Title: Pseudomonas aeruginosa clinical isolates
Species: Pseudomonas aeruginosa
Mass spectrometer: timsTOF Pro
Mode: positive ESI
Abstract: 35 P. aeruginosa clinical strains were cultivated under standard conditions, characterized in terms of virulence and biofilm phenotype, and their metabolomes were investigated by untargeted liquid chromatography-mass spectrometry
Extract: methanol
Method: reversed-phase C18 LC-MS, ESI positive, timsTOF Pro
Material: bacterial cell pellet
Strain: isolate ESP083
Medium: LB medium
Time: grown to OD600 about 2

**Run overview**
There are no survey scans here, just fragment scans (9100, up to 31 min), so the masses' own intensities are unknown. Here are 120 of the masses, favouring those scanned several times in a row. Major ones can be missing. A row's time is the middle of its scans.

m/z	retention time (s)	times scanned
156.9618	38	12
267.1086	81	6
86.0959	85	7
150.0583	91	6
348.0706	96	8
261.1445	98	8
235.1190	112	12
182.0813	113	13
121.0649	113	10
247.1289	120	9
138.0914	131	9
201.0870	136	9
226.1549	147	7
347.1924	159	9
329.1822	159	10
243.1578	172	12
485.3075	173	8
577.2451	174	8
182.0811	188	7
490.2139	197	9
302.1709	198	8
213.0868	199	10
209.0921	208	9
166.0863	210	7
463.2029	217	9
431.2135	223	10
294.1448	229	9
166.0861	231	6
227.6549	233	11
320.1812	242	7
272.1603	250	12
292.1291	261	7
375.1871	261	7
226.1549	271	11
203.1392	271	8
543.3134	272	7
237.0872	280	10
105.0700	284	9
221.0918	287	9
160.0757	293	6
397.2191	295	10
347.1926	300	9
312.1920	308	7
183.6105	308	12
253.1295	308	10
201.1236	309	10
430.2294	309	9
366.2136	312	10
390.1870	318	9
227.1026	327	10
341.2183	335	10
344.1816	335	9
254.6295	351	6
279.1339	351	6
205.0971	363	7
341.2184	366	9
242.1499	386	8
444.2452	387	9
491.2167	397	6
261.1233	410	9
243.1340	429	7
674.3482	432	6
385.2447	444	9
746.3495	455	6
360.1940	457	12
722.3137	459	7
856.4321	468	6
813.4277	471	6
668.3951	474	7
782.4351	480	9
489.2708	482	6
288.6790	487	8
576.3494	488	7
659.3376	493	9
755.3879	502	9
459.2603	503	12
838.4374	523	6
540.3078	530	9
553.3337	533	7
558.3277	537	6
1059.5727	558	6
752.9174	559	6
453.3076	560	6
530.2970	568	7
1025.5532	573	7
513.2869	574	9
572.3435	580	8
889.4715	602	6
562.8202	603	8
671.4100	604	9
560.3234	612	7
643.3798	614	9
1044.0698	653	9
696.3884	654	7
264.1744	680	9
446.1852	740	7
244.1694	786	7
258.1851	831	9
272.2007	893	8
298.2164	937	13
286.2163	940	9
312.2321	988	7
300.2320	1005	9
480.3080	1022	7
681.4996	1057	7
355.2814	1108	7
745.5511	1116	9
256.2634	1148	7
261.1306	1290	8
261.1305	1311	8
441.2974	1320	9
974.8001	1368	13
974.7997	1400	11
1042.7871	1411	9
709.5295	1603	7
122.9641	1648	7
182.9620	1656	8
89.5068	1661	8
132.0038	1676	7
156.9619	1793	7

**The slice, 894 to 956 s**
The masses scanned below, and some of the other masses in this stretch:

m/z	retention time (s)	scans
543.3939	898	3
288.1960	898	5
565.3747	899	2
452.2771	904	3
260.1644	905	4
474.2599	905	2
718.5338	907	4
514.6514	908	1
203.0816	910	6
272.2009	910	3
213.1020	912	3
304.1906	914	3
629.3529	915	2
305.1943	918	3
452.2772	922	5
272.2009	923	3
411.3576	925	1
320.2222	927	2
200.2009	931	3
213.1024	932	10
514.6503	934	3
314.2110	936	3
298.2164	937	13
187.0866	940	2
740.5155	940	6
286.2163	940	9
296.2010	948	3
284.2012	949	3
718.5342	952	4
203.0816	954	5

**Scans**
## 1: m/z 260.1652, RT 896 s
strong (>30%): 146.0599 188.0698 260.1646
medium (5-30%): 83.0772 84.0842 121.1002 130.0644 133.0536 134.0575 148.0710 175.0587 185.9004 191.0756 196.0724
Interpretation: Ion formula probably C16H22NO2+.

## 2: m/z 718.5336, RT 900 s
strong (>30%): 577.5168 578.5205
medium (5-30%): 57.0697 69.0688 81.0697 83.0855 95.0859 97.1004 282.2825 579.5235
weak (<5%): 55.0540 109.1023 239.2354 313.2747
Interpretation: Mass differences fit C2H8NO4P to 577.5168. Fragments with one fitting formula: 95.0859 C7H11+, 83.0855 C6H11+, 81.0697 C6H9+, 57.0697 C4H9+.

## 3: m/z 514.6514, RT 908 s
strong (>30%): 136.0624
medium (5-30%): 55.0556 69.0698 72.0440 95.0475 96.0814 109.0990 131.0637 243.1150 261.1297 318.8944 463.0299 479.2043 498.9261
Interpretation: Fragments with one fitting formula: 96.0814 C6H10N+, 72.0440 C3H6NO+, 69.0698 C5H9+.

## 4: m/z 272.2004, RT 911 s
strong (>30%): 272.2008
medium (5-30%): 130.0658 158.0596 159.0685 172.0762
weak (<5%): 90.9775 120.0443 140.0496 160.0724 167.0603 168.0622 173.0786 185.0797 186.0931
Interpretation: [M+H]+ of C18H25NO, probably 2-Nonylquinolin-4(1h)-One, CCCCCCCCCc1cc(=O)c2ccccc2[nH]1. (p = 0.72).
Ranked candidates for C18H25NO [M+H]+: 2-Nonylquinolin-4(1h)-One, CCCCCCCCCc1cc(=O)c2ccccc2[nH]1 0.72; something else 0.28
Annotated peaks: m/z 120.0443 C7H6NO+; m/z 130.0658 C9H8N+; m/z 140.0496 C10H6N+; m/z 158.0596 C10H8NO+; m/z 159.0685 C10H9NO+•; m/z 172.0762 C11H10NO+; m/z 272.2008 C18H26NO+ precursor

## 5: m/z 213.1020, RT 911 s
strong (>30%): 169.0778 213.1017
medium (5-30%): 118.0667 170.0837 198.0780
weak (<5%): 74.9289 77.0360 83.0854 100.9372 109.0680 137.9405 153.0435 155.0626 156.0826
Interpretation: Composition C13H13N2O+; not identified further. This scan alone may not settle the call.

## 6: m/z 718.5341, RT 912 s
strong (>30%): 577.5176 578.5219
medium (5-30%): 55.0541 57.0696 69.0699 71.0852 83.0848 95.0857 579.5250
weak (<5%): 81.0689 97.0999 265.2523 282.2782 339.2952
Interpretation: Fragments with one fitting formula: 95.0857 C7H11+, 71.0852 C5H11+, 69.0699 C5H9+, 57.0696 C4H9+, 55.0541 C4H7+.

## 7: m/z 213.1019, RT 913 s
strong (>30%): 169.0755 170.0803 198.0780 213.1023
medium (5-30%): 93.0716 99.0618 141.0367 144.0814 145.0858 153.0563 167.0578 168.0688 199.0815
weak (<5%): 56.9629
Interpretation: [M+H]+ of C13H12N2O; a weak lead is Harmine, COc1ccc2c(c1)[nH]c1c(C)nccc12 or something close to it. This scan alone may not settle the call. (p = 0.55).
Ranked candidates for C13H12N2O [M+H]+: Harmine, COc1ccc2c(c1)[nH]c1c(C)nccc12 0.35; 6-Methoxyharman, COc1ccc2[nH]c3c(C)nccc3c2c1 0.18; 7-methoxy-1-methyl-2H-pyrido[3,4-b]indole, COc1ccc2c3cc[nH]c(C)c-3nc2c1 0.04; 7-methoxy-1-methyl-5H-pyrido[4,3-b]indole, COc1ccc2c(c1)[nH]c1ccnc(C)c12 0.03; something else 0.40
Annotated peaks: m/z 144.0814 C10H10N+ (C3H3NO lost); m/z 153.0563 C11H7N+•; m/z 168.0688 C11H8N2+•; m/z 169.0755 C11H9N2+ (C2H4O lost); m/z 198.0780 C12H10N2O+•; m/z 213.1023 C13H13N2O+ precursor

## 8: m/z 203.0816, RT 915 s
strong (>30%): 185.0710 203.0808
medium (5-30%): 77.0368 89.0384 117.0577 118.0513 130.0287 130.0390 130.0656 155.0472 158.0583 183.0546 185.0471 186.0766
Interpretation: Tentatively Vasicinone, O=c1c2ccccc2nc2n1CCC2O (C11H10N2O2, [M+H]+). (p = 0.60). Class: Diazanaphthalenes.
Ranked candidates for C11H10N2O2 [M+H]+: Vasicinone, O=c1c2ccccc2nc2n1CCC2O 0.60; something else 0.40
Annotated peaks: m/z 89.0384 C7H5+; m/z 130.0656 C9H8N+ (C2H3NO2 lost); m/z 185.0471 C11H7NO2+•; m/z 185.0710 C11H9N2O+ (H2O lost); m/z 203.0808 C11H11N2O2+ precursor

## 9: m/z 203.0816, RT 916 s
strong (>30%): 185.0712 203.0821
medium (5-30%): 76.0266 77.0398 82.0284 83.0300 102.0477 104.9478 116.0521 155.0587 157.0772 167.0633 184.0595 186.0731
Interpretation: [M+H]+ of C11H10N2O2, probably Vasicinone, O=c1c2ccccc2nc2n1CCC2O. This scan alone may not settle the call. (p = 0.83).
Ranked candidates for C11H10N2O2 [M+H]+: Vasicinone, O=c1c2ccccc2nc2n1CCC2O 0.83; something else 0.17
Annotated peaks: m/z 82.0284 C4H4NO+; m/z 185.0712 C11H9N2O+ (H2O lost); m/z 203.0821 C11H11N2O2+ precursor

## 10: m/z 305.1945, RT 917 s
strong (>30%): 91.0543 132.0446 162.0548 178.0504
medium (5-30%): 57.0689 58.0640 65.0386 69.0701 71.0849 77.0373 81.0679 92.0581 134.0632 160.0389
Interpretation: Ion formula probably C18H26NO3+. What was isolated is the M+1 isotope of that ion. (p = 0.50)

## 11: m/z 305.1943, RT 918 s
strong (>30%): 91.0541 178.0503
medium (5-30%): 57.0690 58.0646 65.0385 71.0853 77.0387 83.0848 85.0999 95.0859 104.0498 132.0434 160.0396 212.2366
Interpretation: Ion formula probably C18H26NO3+. What was isolated is the M+1 isotope of that ion. (p = 0.66)

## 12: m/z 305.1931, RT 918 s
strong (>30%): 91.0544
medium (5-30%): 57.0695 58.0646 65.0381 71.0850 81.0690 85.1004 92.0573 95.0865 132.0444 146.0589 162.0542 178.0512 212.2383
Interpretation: Fragments with one fitting formula: 91.0544 C7H7+, 71.0850 C5H11+, 65.0381 C5H5+, 58.0646 C3H8N+, 57.0695 C4H9+. Often a marker: 91.0544 (benzyl or tropylium); isomers are possible.

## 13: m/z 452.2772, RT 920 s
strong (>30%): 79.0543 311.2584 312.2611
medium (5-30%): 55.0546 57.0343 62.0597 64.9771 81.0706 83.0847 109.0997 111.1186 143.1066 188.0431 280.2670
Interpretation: Fragments are those of a lysophosphatidylethanolamine. Mass fits LPE 16:1, C21H42NO7P, as [M+H]+.
Annotated peaks: m/z 55.0546 C4H7+; m/z 57.0343 C3H5O+; m/z 62.0597 C2H8NO+; m/z 79.0543 C6H7+; m/z 81.0706 C6H9+; m/z 83.0847 C6H11+; m/z 143.1066 C8H15O2+; m/z 311.2584 C19H35O3+

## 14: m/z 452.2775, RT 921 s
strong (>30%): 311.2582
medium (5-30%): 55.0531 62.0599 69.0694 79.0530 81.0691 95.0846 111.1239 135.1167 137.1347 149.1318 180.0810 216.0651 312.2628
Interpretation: Lipid: LPE 16:1 (C21H42NO7P, [M+H]+).
Annotated peaks: m/z 62.0599 C2H8NO+; m/z 69.0694 C5H9+; m/z 81.0691 C6H9+; m/z 95.0846 C7H11+; m/z 135.1167 C10H15+; m/z 149.1318 C11H17+; m/z 180.0810 C13H10N+; m/z 311.2582 C19H35O3+

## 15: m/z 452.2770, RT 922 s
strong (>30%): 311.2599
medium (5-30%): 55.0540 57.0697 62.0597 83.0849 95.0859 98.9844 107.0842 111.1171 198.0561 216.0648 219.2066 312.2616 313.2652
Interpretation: lysophosphatidylethanolamine; LPE 16:1; C21H42NO7P; [M+H]+.
Annotated peaks: m/z 55.0540 C4H7+; m/z 57.0697 C4H9+; m/z 62.0597 C2H8NO+; m/z 83.0849 C6H11+; m/z 95.0859 C7H11+; m/z 98.9844 H4O4P+; m/z 111.1171 C8H15+

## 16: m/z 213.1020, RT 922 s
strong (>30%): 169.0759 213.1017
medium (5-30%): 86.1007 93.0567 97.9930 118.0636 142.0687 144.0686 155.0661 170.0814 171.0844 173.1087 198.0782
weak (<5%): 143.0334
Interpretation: Likely formula C13H12N2O ([M+H]+, ion C13H13N2O+). (p = 0.94).
Ranked candidates for C13H12N2O [M+H]+: Harmine, COc1ccc2c(c1)[nH]c1c(C)nccc12 0.39; 6-Methoxyharman, COc1ccc2[nH]c3c(C)nccc3c2c1 0.10; something else 0.51
Annotated peaks: m/z 93.0567 C6H7N+•; m/z 144.0686 C9H8N2+•; m/z 169.0759 C11H9N2+ (C2H4O lost); m/z 198.0782 C12H10N2O+•; m/z 213.1017 C13H13N2O+ precursor

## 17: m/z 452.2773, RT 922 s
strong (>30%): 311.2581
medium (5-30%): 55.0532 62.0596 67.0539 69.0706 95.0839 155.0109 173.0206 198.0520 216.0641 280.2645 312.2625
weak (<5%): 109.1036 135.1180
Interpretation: Fragments are those of a lysophosphatidylethanolamine. Mass fits LPE 16:1, C21H42NO7P, as [M+H]+.
Annotated peaks: m/z 62.0596 C2H8NO+; m/z 67.0539 C5H7+; m/z 69.0706 C5H9+; m/z 155.0109 C3H8O5P+; m/z 173.0206 C3H10O6P+; m/z 198.0520 C5H13NO5P+; m/z 216.0641 C5H15NO6P+; m/z 280.2645 C18H34NO+; m/z 311.2581 C19H35O3+

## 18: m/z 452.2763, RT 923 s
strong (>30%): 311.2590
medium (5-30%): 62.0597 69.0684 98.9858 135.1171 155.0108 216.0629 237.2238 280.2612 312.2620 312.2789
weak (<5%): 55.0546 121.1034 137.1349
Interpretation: LPE 16:1, C21H42NO7P, [M+H]+; lysophosphatidylethanolamine by its class-specific fragments.
Annotated peaks: m/z 55.0546 C4H7+; m/z 62.0597 C2H8NO+; m/z 135.1171 C10H15+; m/z 155.0108 C3H8O5P+; m/z 216.0629 C5H15NO6P+; m/z 311.2590 C19H35O3+

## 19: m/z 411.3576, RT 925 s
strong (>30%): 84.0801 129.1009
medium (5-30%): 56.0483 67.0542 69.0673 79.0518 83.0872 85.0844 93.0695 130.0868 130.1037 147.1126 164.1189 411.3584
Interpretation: Fragments with one fitting formula: 147.1126 C6H15N2O2+, 130.0868 C6H12NO2+, 93.0695 C7H9+, 67.0542 C5H7+.

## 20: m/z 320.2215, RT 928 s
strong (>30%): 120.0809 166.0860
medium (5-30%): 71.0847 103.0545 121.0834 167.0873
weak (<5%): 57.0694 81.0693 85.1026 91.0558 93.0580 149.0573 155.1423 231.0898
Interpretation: Neutral formula C19H29NO3 ([M+H]+); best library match Phe-C10:0, SMILES CCCCCCCCCC(=O)NC(Cc1ccccc1)C(=O)O.
Annotated peaks: m/z 57.0694 C4H9+; m/z 71.0847 C5H11+; m/z 81.0693 C6H9+; m/z 103.0545 C8H7+; m/z 120.0809 C8H10N+ phenylalanine immonium; m/z 155.1423 C10H19O+; m/z 166.0860 C9H12NO2+

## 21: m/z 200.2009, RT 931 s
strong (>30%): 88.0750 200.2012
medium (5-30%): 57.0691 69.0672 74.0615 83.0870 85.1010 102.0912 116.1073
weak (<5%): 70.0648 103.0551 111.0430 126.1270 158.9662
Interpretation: Likely formula C12H25NO ([M+H]+, ion C12H26NO+). (p = 0.95).
Ranked candidates for C12H25NO [M+H]+: Dodecanamide, CCCCCCCCCCCC(N)=O 0.47; something else 0.53
Annotated peaks: m/z 57.0691 C4H9+; m/z 70.0648 C4H8N+; m/z 85.1010 C6H13+; m/z 88.0750 C4H10NO+; m/z 102.0912 C5H12NO+ (C7H14 lost); m/z 116.1073 C6H14NO+ (C6H12 lost); m/z 126.1270 C8H16N+ (C4H10O lost); m/z 200.2012 C12H26NO+ precursor

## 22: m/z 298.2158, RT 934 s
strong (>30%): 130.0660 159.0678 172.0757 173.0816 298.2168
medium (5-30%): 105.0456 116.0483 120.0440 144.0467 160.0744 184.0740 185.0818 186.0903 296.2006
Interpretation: Likely formula C20H27NO ([M+H]+, ion C20H28NO+). (p = 0.71).
Annotated peaks: m/z 120.0440 C7H6NO+; m/z 130.0660 C9H8N+; m/z 159.0678 C10H9NO+•; m/z 172.0757 C11H10NO+; m/z 298.2168 C20H28NO+ precursor

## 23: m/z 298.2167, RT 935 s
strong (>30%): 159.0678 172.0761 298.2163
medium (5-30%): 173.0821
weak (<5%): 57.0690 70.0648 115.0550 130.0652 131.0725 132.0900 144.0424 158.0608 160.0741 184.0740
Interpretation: Likely formula C20H27NO ([M+H]+, ion C20H28NO+). (p = 0.94).
Ranked candidates for C20H27NO [M+H]+: 2-[(Z)-undec-4-enyl]-1H-quinolin-4-one, CCCCCCC=CCCCc1cc(=O)c2ccccc2[nH]1 0.22; something else 0.78
Annotated peaks: m/z 57.0690 C4H9+; m/z 70.0648 C4H8N+; m/z 115.0550 C9H7+; m/z 130.0652 C9H8N+; m/z 158.0608 C10H8NO+; m/z 159.0678 C10H9NO+•; m/z 172.0761 C11H10NO+; m/z 298.2163 C20H28NO+ precursor

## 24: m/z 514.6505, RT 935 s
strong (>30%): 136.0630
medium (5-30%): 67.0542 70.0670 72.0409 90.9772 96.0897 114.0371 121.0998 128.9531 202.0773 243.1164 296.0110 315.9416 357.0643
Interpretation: Fragments with one fitting formula: 67.0542 C5H7+.

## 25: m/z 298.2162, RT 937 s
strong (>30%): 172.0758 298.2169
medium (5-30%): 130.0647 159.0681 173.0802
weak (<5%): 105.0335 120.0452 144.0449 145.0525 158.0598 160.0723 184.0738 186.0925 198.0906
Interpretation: Likely formula C20H27NO ([M+H]+, ion C20H28NO+). (p = 0.99).
Ranked candidates for C20H27NO [M+H]+: 2-[(Z)-undec-4-enyl]-1H-quinolin-4-one, CCCCCCC=CCCCc1cc(=O)c2ccccc2[nH]1 0.22; something else 0.78
Annotated peaks: m/z 130.0647 C9H8N+; m/z 144.0449 C9H6NO+; m/z 158.0598 C10H8NO+; m/z 159.0681 C10H9NO+•; m/z 172.0758 C11H10NO+; m/z 298.2169 C20H28NO+ precursor

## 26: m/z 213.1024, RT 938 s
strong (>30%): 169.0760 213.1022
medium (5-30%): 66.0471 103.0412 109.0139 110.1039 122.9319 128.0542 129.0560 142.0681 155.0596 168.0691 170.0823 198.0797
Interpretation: Likely formula C13H12N2O ([M+H]+, ion C13H13N2O+). (p = 0.92).
Ranked candidates for C13H12N2O [M+H]+: Harmine, COc1ccc2c(c1)[nH]c1c(C)nccc12 0.39; 6-Methoxyharman, COc1ccc2[nH]c3c(C)nccc3c2c1 0.22; 7-methoxy-4-methyl-5H-pyrido[3,2-b]indole, COc1ccc2c(c1)[nH]c1c(C)ccnc12 0.05; 7-methoxy-1-methyl-5H-pyrido[4,3-b]indole, COc1ccc2c(c1)[nH]c1ccnc(C)c12 0.03; something else 0.31
Annotated peaks: m/z 103.0412 C7H5N+•; m/z 155.0596 C10H7N2+ (C3H6O lost); m/z 168.0691 C11H8N2+•; m/z 169.0760 C11H9N2+ (C2H4O lost); m/z 198.0797 C12H10N2O+•; m/z 213.1022 C13H13N2O+ precursor

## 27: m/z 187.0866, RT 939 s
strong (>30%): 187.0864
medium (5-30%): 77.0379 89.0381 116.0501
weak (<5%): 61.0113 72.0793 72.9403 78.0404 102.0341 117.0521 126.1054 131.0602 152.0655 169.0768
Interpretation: Likely formula C11H10N2O ([M+H]+, ion C11H11N2O+). (p = 0.92).
Ranked candidates for C11H10N2O [M+H]+: 2-(2-benzofuranyl)-4,5-dihydro-1H-imidazole, c1ccc2oc(C3=NCCN3)cc2c1 0.19; 4-(1H-indazol-5-yl)but-3-en-2-one, CC(=O)C=Cc1ccc2[nH]ncc2c1 0.04; something else 0.77
Annotated peaks: m/z 77.0379 C6H5+; m/z 89.0381 C7H5+ (C4H6N2O lost); m/z 102.0341 C7H4N+ (C4H7NO lost); m/z 116.0501 C8H6N+ (C3H5NO lost); m/z 131.0602 C8H7N2+ (C3H4O lost); m/z 169.0768 C11H9N2+ (H2O lost); m/z 187.0864 C11H11N2O+ precursor

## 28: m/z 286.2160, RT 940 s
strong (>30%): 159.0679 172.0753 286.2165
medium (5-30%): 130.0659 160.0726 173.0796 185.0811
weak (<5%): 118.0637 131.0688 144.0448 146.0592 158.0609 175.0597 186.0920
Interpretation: Likely formula C19H27NO ([M+H]+, ion C19H28NO+). (p = 0.87). Class: Quinolines and derivatives. This scan alone may not settle the call.
Ranked candidates for C19H27NO [M+H]+: 2-Decyl-1H-quinolin-4-one, CCCCCCCCCCc1cc(=O)c2ccccc2[nH]1 0.43; something else 0.57
Annotated peaks: m/z 130.0659 C9H8N+; m/z 144.0448 C9H6NO+; m/z 146.0592 C9H8NO+; m/z 158.0609 C10H8NO+; m/z 159.0679 C10H9NO+•; m/z 172.0753 C11H10NO+; m/z 186.0920 C12H12NO+; m/z 286.2165 C19H28NO+ precursor

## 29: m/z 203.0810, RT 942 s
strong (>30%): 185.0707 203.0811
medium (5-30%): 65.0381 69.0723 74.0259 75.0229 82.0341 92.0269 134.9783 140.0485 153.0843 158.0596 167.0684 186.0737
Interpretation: Likely formula C11H10N2O2 ([M+H]+, ion C11H11N2O2+). (p = 0.95).
Ranked candidates for C11H10N2O2 [M+H]+: Vasicinone, O=c1c2ccccc2nc2n1CCC2O 0.35; something else 0.65
Annotated peaks: m/z 65.0381 C5H5+; m/z 158.0596 C10H8NO+ (CH3NO lost); m/z 185.0707 C11H9N2O+ (H2O lost); m/z 203.0811 C11H11N2O2+ precursor

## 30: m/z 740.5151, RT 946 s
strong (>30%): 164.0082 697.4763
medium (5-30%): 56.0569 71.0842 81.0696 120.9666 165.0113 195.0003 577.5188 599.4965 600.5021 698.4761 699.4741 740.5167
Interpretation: Mass differences fit C2H8NO4P to 599.4965. Fragments with one fitting formula: 81.0696 C6H9+.

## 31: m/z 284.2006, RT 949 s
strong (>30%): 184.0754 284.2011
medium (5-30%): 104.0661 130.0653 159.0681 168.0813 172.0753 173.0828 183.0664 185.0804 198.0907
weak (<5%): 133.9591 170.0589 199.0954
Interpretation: Candidate ion formulas, none certain: C19H26NO+ 0.79. The first would be C19H25NO as [M+H]+. Assuming C19H26NO+: peaks explained: 198.0907 C13H12NO+, 184.0754 C12H10NO+, 172.0753 C11H10NO+, 168.0813 C12H10N+, 130.0653 C9H8N+.

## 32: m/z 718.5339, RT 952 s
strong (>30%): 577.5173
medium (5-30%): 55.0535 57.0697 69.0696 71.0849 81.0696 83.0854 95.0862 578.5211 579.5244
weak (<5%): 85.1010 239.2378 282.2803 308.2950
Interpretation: Fragments with one fitting formula: 83.0854 C6H11+, 81.0696 C6H9+, 71.0849 C5H11+, 69.0696 C5H9+, 57.0697 C4H9+.

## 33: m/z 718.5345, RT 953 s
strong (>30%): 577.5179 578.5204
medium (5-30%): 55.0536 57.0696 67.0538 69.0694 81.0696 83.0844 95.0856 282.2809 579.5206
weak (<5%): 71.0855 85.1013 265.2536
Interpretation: [M+H]+ of PE 34:1, C39H76NO8P (rule-based lipid annotation).
Annotated peaks: m/z 55.0536 C4H7+; m/z 57.0696 C4H9+; m/z 67.0538 C5H7+; m/z 69.0694 C5H9+; m/z 71.0855 C5H11+; m/z 81.0696 C6H9+; m/z 85.1013 C6H13+; m/z 95.0856 C7H11+; m/z 265.2536 C18H33O+; m/z 577.5179 C37H69O4+

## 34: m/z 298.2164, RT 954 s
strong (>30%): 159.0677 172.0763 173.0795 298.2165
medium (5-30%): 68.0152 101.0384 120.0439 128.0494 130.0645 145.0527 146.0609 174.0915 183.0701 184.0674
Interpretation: Likely formula C20H27NO ([M+H]+, ion C20H28NO+). (p = 0.93). Class: Quinolines and derivatives.
Ranked candidates for C20H27NO [M+H]+: 2-[(Z)-undec-4-enyl]-1H-quinolin-4-one, CCCCCCC=CCCCc1cc(=O)c2ccccc2[nH]1 0.22; something else 0.78
Annotated peaks: m/z 101.0384 C8H5+; m/z 120.0439 C7H6NO+; m/z 128.0494 C9H6N+; m/z 130.0645 C9H8N+; m/z 145.0527 C9H7NO+•; m/z 146.0609 C9H8NO+; m/z 159.0677 C10H9NO+•; m/z 172.0763 C11H10NO+; m/z 174.0915 C11H12NO+; m/z 298.2165 C20H28NO+ precursor

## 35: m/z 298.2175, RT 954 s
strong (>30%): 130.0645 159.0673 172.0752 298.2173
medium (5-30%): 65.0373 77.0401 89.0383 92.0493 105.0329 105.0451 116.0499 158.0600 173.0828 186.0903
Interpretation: Likely formula C20H27NO ([M+H]+, ion C20H28NO+). (p = 0.94).
Ranked candidates for C20H27NO [M+H]+: 2-[(Z)-undec-4-enyl]-1H-quinolin-4-one, CCCCCCC=CCCCc1cc(=O)c2ccccc2[nH]1 0.22; something else 0.78
Annotated peaks: m/z 89.0383 C7H5+; m/z 92.0493 C6H6N+; m/z 105.0329 C7H5O+; m/z 116.0499 C8H6N+; m/z 130.0645 C9H8N+; m/z 158.0600 C10H8NO+; m/z 159.0673 C10H9NO+•; m/z 172.0752 C11H10NO+; m/z 298.2173 C20H28NO+ precursor

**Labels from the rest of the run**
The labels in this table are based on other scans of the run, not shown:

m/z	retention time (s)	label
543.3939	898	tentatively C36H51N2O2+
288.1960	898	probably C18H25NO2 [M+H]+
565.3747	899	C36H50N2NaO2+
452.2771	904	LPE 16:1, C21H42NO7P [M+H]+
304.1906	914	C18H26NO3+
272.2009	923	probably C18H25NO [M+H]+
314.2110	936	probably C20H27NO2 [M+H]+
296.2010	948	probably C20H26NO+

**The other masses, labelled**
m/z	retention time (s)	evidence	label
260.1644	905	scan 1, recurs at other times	tentatively C16H22NO2+ (perhaps background, or a peak's tail)
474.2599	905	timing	probably [M+Na]+ of the molecule that gives 452.2771 (LPE 16:1)
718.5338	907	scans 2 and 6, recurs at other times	unlabelled (perhaps background, or a peak's tail)
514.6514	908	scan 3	unlabelled
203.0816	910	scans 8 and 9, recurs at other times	likely Vasicinone, C11H10N2O2 [M+H]+ (perhaps background, or a peak's tail)
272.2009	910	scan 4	likely 2-Nonylquinolin-4(1h)-One, C18H25NO [M+H]+
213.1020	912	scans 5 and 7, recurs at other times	tentatively Harmine or an isomer, C13H12N2O [M+H]+ (perhaps background, or a peak's tail)
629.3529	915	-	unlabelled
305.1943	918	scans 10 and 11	perhaps an isotope peak of C18H26NO3+
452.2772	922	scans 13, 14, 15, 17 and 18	LPE 16:1, C21H42NO7P [M+H]+
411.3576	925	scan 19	unlabelled
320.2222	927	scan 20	putatively Phe-C10:0, C19H29NO3 [M+H]+
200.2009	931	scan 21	probably C12H25NO [M+H]+
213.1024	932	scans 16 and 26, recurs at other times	probably C13H12N2O [M+H]+ (perhaps background, or a peak's tail)
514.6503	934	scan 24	unlabelled
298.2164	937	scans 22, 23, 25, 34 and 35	probably C20H27NO [M+H]+
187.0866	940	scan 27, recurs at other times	probably C11H10N2O [M+H]+ (perhaps background, or a peak's tail)
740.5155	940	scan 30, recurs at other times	unlabelled (perhaps background, or a peak's tail)
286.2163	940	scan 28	probably C19H27NO [M+H]+
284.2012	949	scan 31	unlabelled
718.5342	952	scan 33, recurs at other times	PE 34:1, C39H76NO8P [M+H]+ (perhaps background, or a peak's tail)
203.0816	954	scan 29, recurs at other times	probably C11H10N2O2 [M+H]+ (perhaps background, or a peak's tail)

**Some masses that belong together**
- At 904 s, 2 masses probably come from one molecule, LPE 16:1 (C21H42NO7P): 452.2771 [M+H]+ and 474.2599 [M+Na]+.